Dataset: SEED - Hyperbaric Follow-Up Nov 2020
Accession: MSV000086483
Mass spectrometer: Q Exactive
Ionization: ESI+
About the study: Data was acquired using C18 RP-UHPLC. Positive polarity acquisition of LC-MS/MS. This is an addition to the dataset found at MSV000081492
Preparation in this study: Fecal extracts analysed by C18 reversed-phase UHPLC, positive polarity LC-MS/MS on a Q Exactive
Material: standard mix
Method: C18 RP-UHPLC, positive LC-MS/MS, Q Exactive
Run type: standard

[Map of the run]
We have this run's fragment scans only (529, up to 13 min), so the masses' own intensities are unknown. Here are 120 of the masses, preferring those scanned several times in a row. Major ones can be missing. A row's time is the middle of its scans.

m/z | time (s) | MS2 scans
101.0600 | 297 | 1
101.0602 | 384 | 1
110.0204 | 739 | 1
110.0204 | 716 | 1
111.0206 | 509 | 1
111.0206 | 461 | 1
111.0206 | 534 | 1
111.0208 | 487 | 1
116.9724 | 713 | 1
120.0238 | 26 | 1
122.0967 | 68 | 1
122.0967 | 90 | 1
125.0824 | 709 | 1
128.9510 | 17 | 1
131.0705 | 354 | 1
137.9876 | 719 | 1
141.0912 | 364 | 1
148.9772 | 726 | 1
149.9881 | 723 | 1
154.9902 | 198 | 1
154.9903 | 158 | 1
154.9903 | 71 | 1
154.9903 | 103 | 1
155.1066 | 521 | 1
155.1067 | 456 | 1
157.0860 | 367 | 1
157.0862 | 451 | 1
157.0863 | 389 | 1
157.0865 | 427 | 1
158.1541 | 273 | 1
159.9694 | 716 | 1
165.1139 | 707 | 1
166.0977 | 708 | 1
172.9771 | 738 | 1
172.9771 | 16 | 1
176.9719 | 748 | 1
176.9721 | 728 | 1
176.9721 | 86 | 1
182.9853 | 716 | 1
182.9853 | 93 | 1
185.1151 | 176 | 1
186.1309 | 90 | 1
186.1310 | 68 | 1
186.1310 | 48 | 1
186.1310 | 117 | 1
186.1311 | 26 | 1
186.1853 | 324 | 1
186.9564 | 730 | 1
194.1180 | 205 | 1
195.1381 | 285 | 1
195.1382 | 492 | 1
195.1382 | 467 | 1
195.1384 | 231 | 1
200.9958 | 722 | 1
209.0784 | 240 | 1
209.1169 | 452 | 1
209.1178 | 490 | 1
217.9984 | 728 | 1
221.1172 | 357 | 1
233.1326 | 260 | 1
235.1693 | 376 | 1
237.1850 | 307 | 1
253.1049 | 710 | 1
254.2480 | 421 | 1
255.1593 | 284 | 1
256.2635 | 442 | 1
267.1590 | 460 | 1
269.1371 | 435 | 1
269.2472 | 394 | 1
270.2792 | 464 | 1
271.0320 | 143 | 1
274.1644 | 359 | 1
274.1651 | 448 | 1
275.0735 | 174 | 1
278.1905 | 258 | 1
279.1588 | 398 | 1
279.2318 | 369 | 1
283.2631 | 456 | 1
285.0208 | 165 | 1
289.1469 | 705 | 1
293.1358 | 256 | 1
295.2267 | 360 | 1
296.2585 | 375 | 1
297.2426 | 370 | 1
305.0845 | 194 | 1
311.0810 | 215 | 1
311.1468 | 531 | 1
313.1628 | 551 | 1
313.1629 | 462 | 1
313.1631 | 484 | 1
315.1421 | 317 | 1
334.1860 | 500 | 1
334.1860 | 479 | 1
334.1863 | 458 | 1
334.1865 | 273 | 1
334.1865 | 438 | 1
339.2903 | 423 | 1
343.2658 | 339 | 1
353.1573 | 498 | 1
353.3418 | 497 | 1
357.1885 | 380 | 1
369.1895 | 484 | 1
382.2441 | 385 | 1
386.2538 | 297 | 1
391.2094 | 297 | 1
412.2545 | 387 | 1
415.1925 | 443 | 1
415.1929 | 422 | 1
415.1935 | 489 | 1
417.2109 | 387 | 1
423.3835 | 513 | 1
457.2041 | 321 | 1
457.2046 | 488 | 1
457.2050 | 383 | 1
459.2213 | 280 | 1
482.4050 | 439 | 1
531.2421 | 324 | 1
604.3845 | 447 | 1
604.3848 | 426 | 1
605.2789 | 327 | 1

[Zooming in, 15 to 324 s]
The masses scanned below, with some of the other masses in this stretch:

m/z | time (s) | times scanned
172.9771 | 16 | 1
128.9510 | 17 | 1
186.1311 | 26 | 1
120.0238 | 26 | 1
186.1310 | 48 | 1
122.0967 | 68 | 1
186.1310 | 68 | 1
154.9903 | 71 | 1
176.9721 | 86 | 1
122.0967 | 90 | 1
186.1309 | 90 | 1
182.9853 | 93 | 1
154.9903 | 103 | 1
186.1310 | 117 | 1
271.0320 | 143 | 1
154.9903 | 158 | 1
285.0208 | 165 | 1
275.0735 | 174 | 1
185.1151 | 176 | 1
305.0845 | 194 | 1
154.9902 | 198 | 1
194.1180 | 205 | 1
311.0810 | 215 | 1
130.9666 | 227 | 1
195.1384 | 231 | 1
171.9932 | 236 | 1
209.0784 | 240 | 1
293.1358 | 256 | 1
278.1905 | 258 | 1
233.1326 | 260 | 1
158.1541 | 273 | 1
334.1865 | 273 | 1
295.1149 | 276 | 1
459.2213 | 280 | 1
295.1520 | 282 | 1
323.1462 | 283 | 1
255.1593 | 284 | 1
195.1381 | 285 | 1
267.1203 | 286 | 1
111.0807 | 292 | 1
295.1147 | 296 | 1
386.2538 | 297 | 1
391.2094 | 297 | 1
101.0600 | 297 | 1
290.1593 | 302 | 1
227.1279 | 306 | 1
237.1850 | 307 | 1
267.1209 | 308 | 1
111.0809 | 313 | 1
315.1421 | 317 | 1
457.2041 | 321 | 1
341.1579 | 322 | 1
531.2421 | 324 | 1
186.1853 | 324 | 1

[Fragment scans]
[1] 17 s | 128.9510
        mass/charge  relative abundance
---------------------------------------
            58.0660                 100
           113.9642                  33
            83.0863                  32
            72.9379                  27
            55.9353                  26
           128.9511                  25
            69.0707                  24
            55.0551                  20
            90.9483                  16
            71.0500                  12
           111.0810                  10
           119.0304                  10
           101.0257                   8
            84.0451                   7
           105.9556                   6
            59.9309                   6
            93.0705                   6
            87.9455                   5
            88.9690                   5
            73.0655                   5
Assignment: Ion formula probably C2H3Cl2O2+. This spectrum alone may not be enough to confirm it. Much of the strong signal is not assigned to this ion.

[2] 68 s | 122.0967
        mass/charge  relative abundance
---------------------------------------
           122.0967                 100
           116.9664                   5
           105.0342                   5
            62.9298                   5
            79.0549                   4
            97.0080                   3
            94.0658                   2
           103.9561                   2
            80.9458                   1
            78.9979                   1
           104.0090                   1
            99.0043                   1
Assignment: Ion formula probably C8H12N+. May be an in-source fragment.

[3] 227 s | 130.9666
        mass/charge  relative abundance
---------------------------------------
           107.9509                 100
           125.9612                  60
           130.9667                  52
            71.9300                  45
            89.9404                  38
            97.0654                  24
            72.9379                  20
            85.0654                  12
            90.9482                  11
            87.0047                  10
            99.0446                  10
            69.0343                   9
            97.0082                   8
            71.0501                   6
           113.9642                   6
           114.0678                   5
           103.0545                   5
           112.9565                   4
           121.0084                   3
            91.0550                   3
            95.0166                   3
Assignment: Reads as inorganic or metal-containing ion. (p = 0.80)

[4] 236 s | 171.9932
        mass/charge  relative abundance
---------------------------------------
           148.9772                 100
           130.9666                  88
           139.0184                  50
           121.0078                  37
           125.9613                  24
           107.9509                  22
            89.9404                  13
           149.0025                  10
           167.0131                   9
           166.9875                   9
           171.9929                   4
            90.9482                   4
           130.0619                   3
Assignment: Reads as inorganic or metal-containing ion. (p = 0.80)

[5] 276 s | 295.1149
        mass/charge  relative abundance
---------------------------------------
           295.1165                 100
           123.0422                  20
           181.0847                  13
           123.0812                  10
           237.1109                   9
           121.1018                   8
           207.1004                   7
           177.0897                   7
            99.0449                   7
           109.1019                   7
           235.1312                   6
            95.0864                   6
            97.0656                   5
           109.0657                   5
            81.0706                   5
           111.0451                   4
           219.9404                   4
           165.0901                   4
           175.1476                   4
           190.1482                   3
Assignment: Ion formula probably C13H20NaO6+. (p = 0.70).
Peak assignments: m/z 295.1165 C13H20NaO6+ precursor; m/z 237.1109 C11H18NaO4+ loss of C2H2O2; m/z 207.1004 C10H16NaO3+ loss of C3H4O3; m/z 181.0847 C8H14NaO3+; m/z 177.0897 C9H14NaO2+; m/z 123.0422 C5H8NaO2+; m/z 121.1018 C9H13+; m/z 111.0451 C6H7O2+; m/z 109.1019 C8H13+; m/z 109.0657 C7H9O+; m/z 99.0449 C5H7O2+; m/z 97.0656 C6H9O+; m/z 95.0864 C7H11+; m/z 81.0706 C6H9+

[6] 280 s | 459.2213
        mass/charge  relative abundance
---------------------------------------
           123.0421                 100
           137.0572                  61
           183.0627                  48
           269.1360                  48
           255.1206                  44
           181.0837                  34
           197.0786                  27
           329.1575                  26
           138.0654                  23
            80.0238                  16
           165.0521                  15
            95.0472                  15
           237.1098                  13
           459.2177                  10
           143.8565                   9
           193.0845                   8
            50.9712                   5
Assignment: Ion formula probably C20H36NaO10+. (p = 0.59).
Peak assignments: m/z 459.2177 C20H36NaO10+ precursor; m/z 329.1575 C14H26NaO7+; m/z 269.1360 C12H22NaO5+; m/z 255.1206 C11H20NaO5+; m/z 237.1098 C11H18NaO4+; m/z 197.0786 C8H14NaO4+; m/z 193.0845 C9H14NaO3+; m/z 183.0627 C7H12NaO4+; m/z 181.0837 C8H14NaO3+; m/z 165.0521 C7H10NaO3+; m/z 137.0572 C6H10NaO2+; m/z 123.0421 C5H8NaO2+; m/z 95.0472 C4H8NaO+

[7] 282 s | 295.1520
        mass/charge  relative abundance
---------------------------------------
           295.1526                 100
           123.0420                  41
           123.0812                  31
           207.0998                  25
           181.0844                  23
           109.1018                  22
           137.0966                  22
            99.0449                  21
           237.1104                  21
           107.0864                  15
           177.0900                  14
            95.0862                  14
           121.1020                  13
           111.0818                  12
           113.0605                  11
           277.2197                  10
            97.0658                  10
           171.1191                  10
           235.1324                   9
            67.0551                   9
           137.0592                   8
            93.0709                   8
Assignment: Ion formula probably C12H19N6O3+. This spectrum alone may not be enough to confirm it. (p = 0.59).
Peak assignments: m/z 295.1526 C12H19N6O3+ precursor; m/z 237.1104 C9H13N6O2+ loss of C3H6O; m/z 207.0998 C8H11N6O+ loss of C4H8O2; m/z 181.0844 C6H9N6O+; m/z 177.0900 C9H11N3O+•; m/z 137.0592 C8H9O2+; m/z 113.0605 C6H9O2+; m/z 109.1018 C8H13+; m/z 107.0864 C8H11+; m/z 99.0449 C5H7O2+; m/z 97.0658 C6H9O+; m/z 95.0862 C7H11+; m/z 93.0709 C7H9+; m/z 67.0551 C5H7+
Possible structures for C12H18N6O3 [M+H]+ (probability): Puromycin aminonucleoside, CN(C)c1ncnc2c1ncn2C1OC(CO)C(N)C1O: 0.44; CN(C)c1ncnc2c1ncn2C1OC(CO)C(O)C1N: 0.03; not listed: 0.53

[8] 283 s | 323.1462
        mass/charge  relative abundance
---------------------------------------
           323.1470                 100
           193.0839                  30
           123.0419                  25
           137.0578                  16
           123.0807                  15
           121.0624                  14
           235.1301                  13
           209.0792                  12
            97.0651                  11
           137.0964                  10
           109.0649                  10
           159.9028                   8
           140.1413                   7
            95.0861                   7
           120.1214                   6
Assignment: Ion formula probably C15H24NaO6+. This scan alone may not settle the call. (p = 0.79).
Peak assignments: m/z 323.1470 C15H24NaO6+ precursor; m/z 235.1301 C12H20NaO3+ loss of C3H4O3; m/z 209.0792 C9H14NaO4+; m/z 193.0839 C9H14NaO3+; m/z 137.0964 C9H13O+; m/z 137.0578 C6H10NaO2+; m/z 123.0419 C5H8NaO2+; m/z 121.0624 C6H10NaO+; m/z 109.0649 C7H9O+; m/z 97.0651 C6H9O+; m/z 95.0861 C7H11+

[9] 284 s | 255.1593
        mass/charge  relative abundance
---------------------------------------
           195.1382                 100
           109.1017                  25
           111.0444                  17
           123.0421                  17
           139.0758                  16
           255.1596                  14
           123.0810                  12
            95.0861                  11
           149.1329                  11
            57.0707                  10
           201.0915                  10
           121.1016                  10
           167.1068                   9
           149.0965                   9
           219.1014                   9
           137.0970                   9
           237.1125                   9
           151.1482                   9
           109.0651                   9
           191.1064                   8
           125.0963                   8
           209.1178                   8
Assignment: Ion C14H23O4+, likely [M+H]+ of C14H22O4; structure open. (p = 0.84).
Peak assignments: m/z 255.1596 C14H23O4+ precursor; m/z 209.1178 C12H17O3+ loss of C2H6O; m/z 195.1382 C12H19O2+ loss of C2H4O2; m/z 191.1064 C12H15O2+; m/z 167.1068 C10H15O2+ loss of C4H8O2; m/z 151.1482 C11H19+; m/z 149.1329 C11H17+; m/z 149.0965 C10H13O+; m/z 139.0758 C8H11O2+; m/z 137.0970 C9H13O+; m/z 125.0963 C8H13O+; m/z 121.1016 C9H13+; m/z 111.0444 C6H7O2+; m/z 109.1017 C8H13+; m/z 109.0651 C7H9O+; m/z 95.0861 C7H11+; m/z 57.0707 C4H9+

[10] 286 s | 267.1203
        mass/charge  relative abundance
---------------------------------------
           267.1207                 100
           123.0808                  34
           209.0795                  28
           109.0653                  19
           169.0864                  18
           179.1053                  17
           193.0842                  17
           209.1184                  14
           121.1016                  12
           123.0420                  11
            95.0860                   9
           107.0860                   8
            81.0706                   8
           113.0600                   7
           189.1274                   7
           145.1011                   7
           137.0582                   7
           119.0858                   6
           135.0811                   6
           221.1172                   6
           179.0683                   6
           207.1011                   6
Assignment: Ion C12H20NaO5+, likely [M+Na]+ of C12H20O5; structure open. (p = 0.79).
Peak assignments: m/z 267.1207 C12H20NaO5+ precursor; m/z 209.1184 C12H17O3+; m/z 209.0795 C9H14NaO4+ loss of C3H6O; m/z 193.0842 C9H14NaO3+ loss of C3H6O2; m/z 179.1053 C9H16NaO2+ loss of C3H4O3; m/z 179.0683 C8H12NaO3+ loss of C4H8O2; m/z 169.0864 C9H13O3+ loss of C3H7NaO2; m/z 145.1011 C11H13+; m/z 137.0582 C6H10NaO2+; m/z 135.0811 C9H11O+; m/z 123.0420 C5H8NaO2+; m/z 121.1016 C9H13+; m/z 119.0858 C9H11+; m/z 113.0600 C6H9O2+; m/z 109.0653 C7H9O+; m/z 107.0860 C8H11+; m/z 95.0860 C7H11+; m/z 81.0706 C6H9+

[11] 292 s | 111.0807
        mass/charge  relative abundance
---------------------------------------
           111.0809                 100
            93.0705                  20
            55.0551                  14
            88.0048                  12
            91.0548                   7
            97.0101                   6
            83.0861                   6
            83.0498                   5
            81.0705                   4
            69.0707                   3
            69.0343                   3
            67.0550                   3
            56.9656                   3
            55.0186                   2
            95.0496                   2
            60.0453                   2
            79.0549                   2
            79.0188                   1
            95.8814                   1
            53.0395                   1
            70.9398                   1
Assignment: Ion C7H11O+, likely [M+H]+ of C7H10O; structure open. (p = 0.83).
Peak assignments: m/z 111.0809 C7H11O+ precursor; m/z 95.0496 C6H7O+ loss of CH4; m/z 93.0705 C7H9+ loss of H2O; m/z 83.0861 C6H11+ loss of CO; m/z 83.0498 C5H7O+ loss of C2H4; m/z 81.0705 C6H9+ loss of CH2O; m/z 79.0549 C6H7+ loss of CH4O; m/z 69.0707 C5H9+ loss of C2H2O; m/z 69.0343 C4H5O+ loss of C3H6; m/z 67.0550 C5H7+ loss of C2H4O; m/z 55.0551 C4H7+ loss of C3H4O; m/z 55.0186 C3H3O+ loss of C4H8; m/z 53.0395 C4H5+ loss of C3H6O
Possible structures for C7H10O [M+H]+ (probability): 3-cyclohexene-1-carboxaldehyde, O=CC1CC=CCC1: 0.19; not listed: 0.81

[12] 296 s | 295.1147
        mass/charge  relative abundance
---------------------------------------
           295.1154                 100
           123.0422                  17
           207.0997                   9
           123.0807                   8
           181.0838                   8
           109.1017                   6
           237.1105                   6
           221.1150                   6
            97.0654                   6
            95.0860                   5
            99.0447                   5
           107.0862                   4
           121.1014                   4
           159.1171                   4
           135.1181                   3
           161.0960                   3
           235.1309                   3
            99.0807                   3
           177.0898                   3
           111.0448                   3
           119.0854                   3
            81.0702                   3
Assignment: Ion formula probably C13H20NaO6+. (p = 0.70).
Peak assignments: m/z 295.1154 C13H20NaO6+ precursor; m/z 237.1105 C11H18NaO4+ loss of C2H2O2; m/z 221.1150 C11H18NaO3+ loss of C2H2O3; m/z 207.0997 C10H16NaO3+ loss of C3H4O3; m/z 181.0838 C8H14NaO3+; m/z 177.0898 C9H14NaO2+; m/z 161.0960 C11H13O+; m/z 159.1171 C12H15+; m/z 135.1181 C10H15+; m/z 123.0422 C5H8NaO2+; m/z 121.1014 C9H13+; m/z 119.0854 C9H11+; m/z 111.0448 C6H7O2+; m/z 109.1017 C8H13+; m/z 107.0862 C8H11+; m/z 99.0807 C6H11O+; m/z 99.0447 C5H7O2+; m/z 97.0654 C6H9O+; m/z 95.0860 C7H11+; m/z 81.0702 C6H9+

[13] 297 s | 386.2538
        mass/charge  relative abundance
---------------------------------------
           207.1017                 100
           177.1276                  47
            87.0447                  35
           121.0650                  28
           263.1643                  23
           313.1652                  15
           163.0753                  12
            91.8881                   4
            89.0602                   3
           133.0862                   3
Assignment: Tentatively Cc1cc(CCC(=O)OCCOCCOCCO)cc(C(C)(C)C)c1O or a related isomer (C20H32O6, [M+NH4]+). (p = 0.53).
Peak assignments: m/z 313.1652 C16H25O6+ loss of C4H11N; m/z 207.1017 C12H15O3+; m/z 177.1276 C12H17O+; m/z 163.0753 C10H11O2+; m/z 121.0650 C8H9O+; m/z 87.0447 C4H7O2+
Possible structures for C20H32O6 [M+NH4]+ (probability): Cc1cc(CCC(=O)OCCOCCOCCO)cc(C(C)(C)C)c1O: 0.47; not listed: 0.53

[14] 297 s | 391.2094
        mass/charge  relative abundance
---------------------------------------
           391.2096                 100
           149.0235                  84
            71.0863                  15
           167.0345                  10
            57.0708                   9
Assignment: Elutes with scan 13, and together they fit one molecule, C20H32O6, as [M+NH4]+ there and [M+Na]+ here. Likely Cc1cc(CCC(=O)OCCOCCOCCO)cc(C(C)(C)C)c1O (C20H32O6, [M+Na]+). This ion alone may not settle the call. (p = 0.75).
Peak assignments: m/z 391.2096 C20H32NaO6+ precursor; m/z 167.0345 C8H7O4+; m/z 149.0235 C8H5O3+; m/z 71.0863 C5H11+; m/z 57.0708 C4H9+

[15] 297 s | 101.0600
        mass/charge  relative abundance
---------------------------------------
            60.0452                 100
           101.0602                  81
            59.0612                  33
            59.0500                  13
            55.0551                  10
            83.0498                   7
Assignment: Composition C5H9O2+; not identified further. May be an in-source fragment. Much of the strong signal is not assigned to this ion.

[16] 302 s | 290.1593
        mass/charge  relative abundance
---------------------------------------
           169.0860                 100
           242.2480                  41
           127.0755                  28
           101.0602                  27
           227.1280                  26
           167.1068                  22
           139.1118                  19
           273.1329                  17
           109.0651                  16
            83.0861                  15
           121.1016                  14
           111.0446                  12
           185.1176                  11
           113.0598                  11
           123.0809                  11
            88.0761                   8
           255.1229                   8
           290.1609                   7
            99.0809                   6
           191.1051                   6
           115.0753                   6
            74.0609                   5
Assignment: Ion C13H24NO6+, likely [M+NH4]+ of C13H20O6; structure open. (p = 0.89).
Peak assignments: m/z 290.1609 C13H24NO6+ precursor; m/z 255.1229 C13H19O5+ loss of H2O + NH3; m/z 227.1280 C12H19O4+ loss of CH5NO2; m/z 185.1176 C10H17O3+; m/z 169.0860 C9H13O3+; m/z 167.1068 C10H15O2+; m/z 139.1118 C9H15O+; m/z 127.0755 C7H11O2+; m/z 121.1016 C9H13+; m/z 115.0753 C6H11O2+; m/z 113.0598 C6H9O2+; m/z 111.0446 C6H7O2+; m/z 109.0651 C7H9O+; m/z 101.0602 C5H9O2+; m/z 99.0809 C6H11O+; m/z 83.0861 C6H11+
Possible structures for C13H20O6 [M+NH4]+ (probability): 6,8-dioxotridecanedioic acid, O=C(O)CCCCC(=O)CC(=O)CCCCC(=O)O: 0.05; CCC1CC(=O)OC(C)CC(=O)OC(C)CC(=O)O1: 0.03; CC(C)(CC(=O)CC(=O)CC(C)(C)C(=O)O)C(=O)O (in silico): 0.03; not listed: 0.89

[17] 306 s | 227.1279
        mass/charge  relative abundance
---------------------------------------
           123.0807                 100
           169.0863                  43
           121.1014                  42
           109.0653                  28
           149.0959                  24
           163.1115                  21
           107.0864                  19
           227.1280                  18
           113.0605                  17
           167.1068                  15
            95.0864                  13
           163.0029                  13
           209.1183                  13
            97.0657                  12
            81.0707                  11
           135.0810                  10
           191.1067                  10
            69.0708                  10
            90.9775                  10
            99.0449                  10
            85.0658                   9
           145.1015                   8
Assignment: Ion C12H19O4+, likely [M+H]+ of C12H18O4; structure open. (p = 0.74).
Peak assignments: m/z 227.1280 C12H19O4+ precursor; m/z 209.1183 C12H17O3+ loss of H2O; m/z 191.1067 C12H15O2+ loss of 2 H2O; m/z 169.0863 C9H13O3+ loss of C3H6O; m/z 167.1068 C10H15O2+ loss of C2H4O2; m/z 163.1115 C11H15O+ loss of CH2O2 + H2O; m/z 149.0959 C10H13O+ loss of C2H6O3; m/z 145.1015 C11H13+; m/z 135.0810 C9H11O+ loss of C3H8O3; m/z 121.1014 C9H13+; m/z 113.0605 C6H9O2+; m/z 109.0653 C7H9O+; m/z 107.0864 C8H11+; m/z 99.0449 C5H7O2+; m/z 97.0657 C6H9O+; m/z 95.0864 C7H11+; m/z 85.0658 C5H9O+; m/z 81.0707 C6H9+; m/z 69.0708 C5H9+

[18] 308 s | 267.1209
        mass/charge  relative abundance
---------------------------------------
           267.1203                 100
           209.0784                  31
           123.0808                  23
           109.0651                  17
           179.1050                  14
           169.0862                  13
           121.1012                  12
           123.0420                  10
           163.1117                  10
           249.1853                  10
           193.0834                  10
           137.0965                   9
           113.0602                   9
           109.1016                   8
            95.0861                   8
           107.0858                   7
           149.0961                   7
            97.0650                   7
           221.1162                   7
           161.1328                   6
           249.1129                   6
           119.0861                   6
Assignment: Ion C12H20NaO5+, likely [M+Na]+ of C12H20O5; structure open. (p = 0.79).
Peak assignments: m/z 267.1203 C12H20NaO5+ precursor; m/z 221.1162 C11H18NaO3+ loss of CH2O2; m/z 209.0784 C9H14NaO4+ loss of C3H6O; m/z 193.0834 C9H14NaO3+ loss of C3H6O2; m/z 179.1050 C9H16NaO2+ loss of C3H4O3; m/z 169.0862 C9H13O3+ loss of C3H7NaO2; m/z 163.1117 C11H15O+; m/z 149.0961 C10H13O+; m/z 137.0965 C9H13O+; m/z 123.0420 C5H8NaO2+; m/z 121.1012 C9H13+; m/z 119.0861 C9H11+; m/z 113.0602 C6H9O2+; m/z 109.1016 C8H13+; m/z 109.0651 C7H9O+; m/z 107.0858 C8H11+; m/z 97.0650 C6H9O+; m/z 95.0861 C7H11+

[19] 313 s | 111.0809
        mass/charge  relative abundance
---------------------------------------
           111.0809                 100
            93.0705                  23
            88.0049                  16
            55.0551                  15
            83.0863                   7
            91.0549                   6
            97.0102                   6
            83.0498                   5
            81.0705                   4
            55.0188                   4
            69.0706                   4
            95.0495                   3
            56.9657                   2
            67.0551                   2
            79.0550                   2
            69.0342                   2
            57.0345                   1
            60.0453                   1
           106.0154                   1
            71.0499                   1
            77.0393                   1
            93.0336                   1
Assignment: Ion C7H11O+, likely [M+H]+ of C7H10O; structure open. (p = 0.83).
Peak assignments: m/z 111.0809 C7H11O+ precursor; m/z 95.0495 C6H7O+ loss of CH4; m/z 93.0705 C7H9+ loss of H2O; m/z 83.0863 C6H11+ loss of CO; m/z 83.0498 C5H7O+ loss of C2H4; m/z 81.0705 C6H9+ loss of CH2O; m/z 79.0550 C6H7+ loss of CH4O; m/z 71.0499 C4H7O+ loss of C3H4; m/z 69.0706 C5H9+ loss of C2H2O; m/z 69.0342 C4H5O+ loss of C3H6; m/z 67.0551 C5H7+ loss of C2H4O; m/z 57.0345 C3H5O+ loss of C4H6; m/z 55.0551 C4H7+ loss of C3H4O; m/z 55.0188 C3H3O+ loss of C4H8
Possible structures for C7H10O [M+H]+ (probability): 3-cyclohexene-1-carboxaldehyde, O=CC1CC=CCC1: 0.36; not listed: 0.64

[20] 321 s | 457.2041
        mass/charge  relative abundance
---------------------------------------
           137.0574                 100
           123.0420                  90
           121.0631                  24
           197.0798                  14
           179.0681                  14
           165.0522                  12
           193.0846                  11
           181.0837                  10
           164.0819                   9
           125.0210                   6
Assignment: Ion C20H34NaO10+, likely [M+Na]+ of C20H34O10; structure open. This scan alone may not settle the call. (p = 0.80).
Peak assignments: m/z 197.0798 C8H14NaO4+; m/z 193.0846 C9H14NaO3+; m/z 181.0837 C8H14NaO3+; m/z 179.0681 C8H12NaO3+; m/z 165.0522 C7H10NaO3+; m/z 137.0574 C6H10NaO2+; m/z 125.0210 C4H6NaO3+; m/z 123.0420 C5H8NaO2+; m/z 121.0631 C6H10NaO+

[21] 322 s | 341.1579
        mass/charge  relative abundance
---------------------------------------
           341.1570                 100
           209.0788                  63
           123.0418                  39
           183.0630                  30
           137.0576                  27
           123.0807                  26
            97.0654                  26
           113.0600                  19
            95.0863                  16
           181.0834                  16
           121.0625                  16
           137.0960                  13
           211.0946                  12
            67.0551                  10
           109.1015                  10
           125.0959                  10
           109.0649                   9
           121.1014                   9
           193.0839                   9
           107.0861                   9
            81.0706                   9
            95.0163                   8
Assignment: Ion C15H26NaO7+, likely [M+Na]+ of C15H26O7; structure open. (p = 0.78).
Peak assignments: m/z 341.1570 C15H26NaO7+ precursor; m/z 211.0946 C9H16NaO4+; m/z 209.0788 C9H14NaO4+; m/z 193.0839 C9H14NaO3+; m/z 183.0630 C7H12NaO4+; m/z 181.0834 C8H14NaO3+; m/z 137.0960 C9H13O+; m/z 137.0576 C6H10NaO2+; m/z 125.0959 C8H13O+; m/z 123.0418 C5H8NaO2+; m/z 121.1014 C9H13+; m/z 121.0625 C6H10NaO+; m/z 113.0600 C6H9O2+; m/z 109.1015 C8H13+; m/z 109.0649 C7H9O+; m/z 107.0861 C8H11+; m/z 97.0654 C6H9O+; m/z 95.0863 C7H11+; m/z 81.0706 C6H9+; m/z 67.0551 C5H7+

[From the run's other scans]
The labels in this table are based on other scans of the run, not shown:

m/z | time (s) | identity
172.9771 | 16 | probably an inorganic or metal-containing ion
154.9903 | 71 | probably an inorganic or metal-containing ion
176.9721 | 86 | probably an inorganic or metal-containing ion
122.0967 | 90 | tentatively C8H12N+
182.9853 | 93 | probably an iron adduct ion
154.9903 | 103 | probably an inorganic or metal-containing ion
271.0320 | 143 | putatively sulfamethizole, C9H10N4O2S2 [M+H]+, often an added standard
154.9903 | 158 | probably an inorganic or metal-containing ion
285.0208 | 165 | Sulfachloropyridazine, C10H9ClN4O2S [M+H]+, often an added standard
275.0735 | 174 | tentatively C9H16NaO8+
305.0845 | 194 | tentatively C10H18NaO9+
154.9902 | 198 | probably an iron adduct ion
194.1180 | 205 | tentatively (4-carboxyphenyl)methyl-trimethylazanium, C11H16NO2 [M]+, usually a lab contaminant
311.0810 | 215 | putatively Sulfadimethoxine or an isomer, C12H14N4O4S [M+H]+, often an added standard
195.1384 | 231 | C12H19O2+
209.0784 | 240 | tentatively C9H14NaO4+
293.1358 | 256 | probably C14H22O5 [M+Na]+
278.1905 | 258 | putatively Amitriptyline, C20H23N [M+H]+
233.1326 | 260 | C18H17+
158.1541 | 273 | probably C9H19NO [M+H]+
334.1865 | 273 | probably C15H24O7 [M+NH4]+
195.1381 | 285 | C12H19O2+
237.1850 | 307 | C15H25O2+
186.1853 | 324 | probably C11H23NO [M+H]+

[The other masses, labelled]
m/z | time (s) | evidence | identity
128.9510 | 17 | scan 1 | tentatively C2H3Cl2O2+ (the spectrum may be mixed)
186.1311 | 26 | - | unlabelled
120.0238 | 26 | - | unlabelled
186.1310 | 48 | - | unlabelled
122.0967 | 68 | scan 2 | tentatively C8H12N+
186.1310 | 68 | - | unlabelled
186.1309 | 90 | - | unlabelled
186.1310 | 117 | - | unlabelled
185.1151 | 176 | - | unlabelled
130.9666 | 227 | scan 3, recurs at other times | probably an inorganic or metal-containing ion (perhaps background, or a peak's tail)
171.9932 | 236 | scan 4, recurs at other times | probably an inorganic or metal-containing ion (perhaps background, or a peak's tail)
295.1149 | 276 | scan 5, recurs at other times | tentatively C13H20NaO6+ (perhaps background, or a peak's tail)
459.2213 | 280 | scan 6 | tentatively C20H36NaO10+
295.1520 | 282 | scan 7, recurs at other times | tentatively C12H19N6O3+ (perhaps background, or a peak's tail)
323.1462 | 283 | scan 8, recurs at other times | tentatively C15H24NaO6+ (perhaps background, or a peak's tail)
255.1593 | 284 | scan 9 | probably C14H22O4 [M+H]+
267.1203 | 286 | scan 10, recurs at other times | probably C12H20O5 [M+Na]+ (perhaps background, or a peak's tail)
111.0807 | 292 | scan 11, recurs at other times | probably C7H10O [M+H]+ (perhaps background, or a peak's tail)
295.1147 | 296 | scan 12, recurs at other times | tentatively C13H20NaO6+ (perhaps background, or a peak's tail)
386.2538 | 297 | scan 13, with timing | probably [M+NH4]+ of the molecule that gives 391.2094 (likely Cc1cc(CCC(=O)OCCOCCOCCO)cc(C(C)(C)C)c1O), usually a lab contaminant
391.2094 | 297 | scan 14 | likely Cc1cc(CCC(=O)OCCOCCOCCO)cc(C(C)(C)C)c1O, C20H32O6 [M+Na]+, usually a lab contaminant
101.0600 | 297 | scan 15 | probably C5H9O2+ (the spectrum may be mixed)
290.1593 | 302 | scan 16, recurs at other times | probably C13H20O6 [M+NH4]+ (perhaps background, or a peak's tail)
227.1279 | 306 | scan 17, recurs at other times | probably C12H18O4 [M+H]+ (perhaps background, or a peak's tail)
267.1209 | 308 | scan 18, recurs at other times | probably C12H20O5 [M+Na]+ (perhaps background, or a peak's tail)
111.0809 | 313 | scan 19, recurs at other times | probably C7H10O [M+H]+ (perhaps background, or a peak's tail)
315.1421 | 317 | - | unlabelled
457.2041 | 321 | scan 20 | probably C20H34O10 [M+Na]+
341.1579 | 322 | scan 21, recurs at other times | probably C15H26O7 [M+Na]+ (perhaps background, or a peak's tail)
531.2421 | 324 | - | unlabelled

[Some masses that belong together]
- At 297 s, 2 masses probably come from one molecule, likely Cc1cc(CCC(=O)OCCOCCOCCO)cc(C(C)(C)C)c1O (C20H32O6), usually a lab contaminant: 391.2094 [M+Na]+ and 386.2538 [M+NH4]+.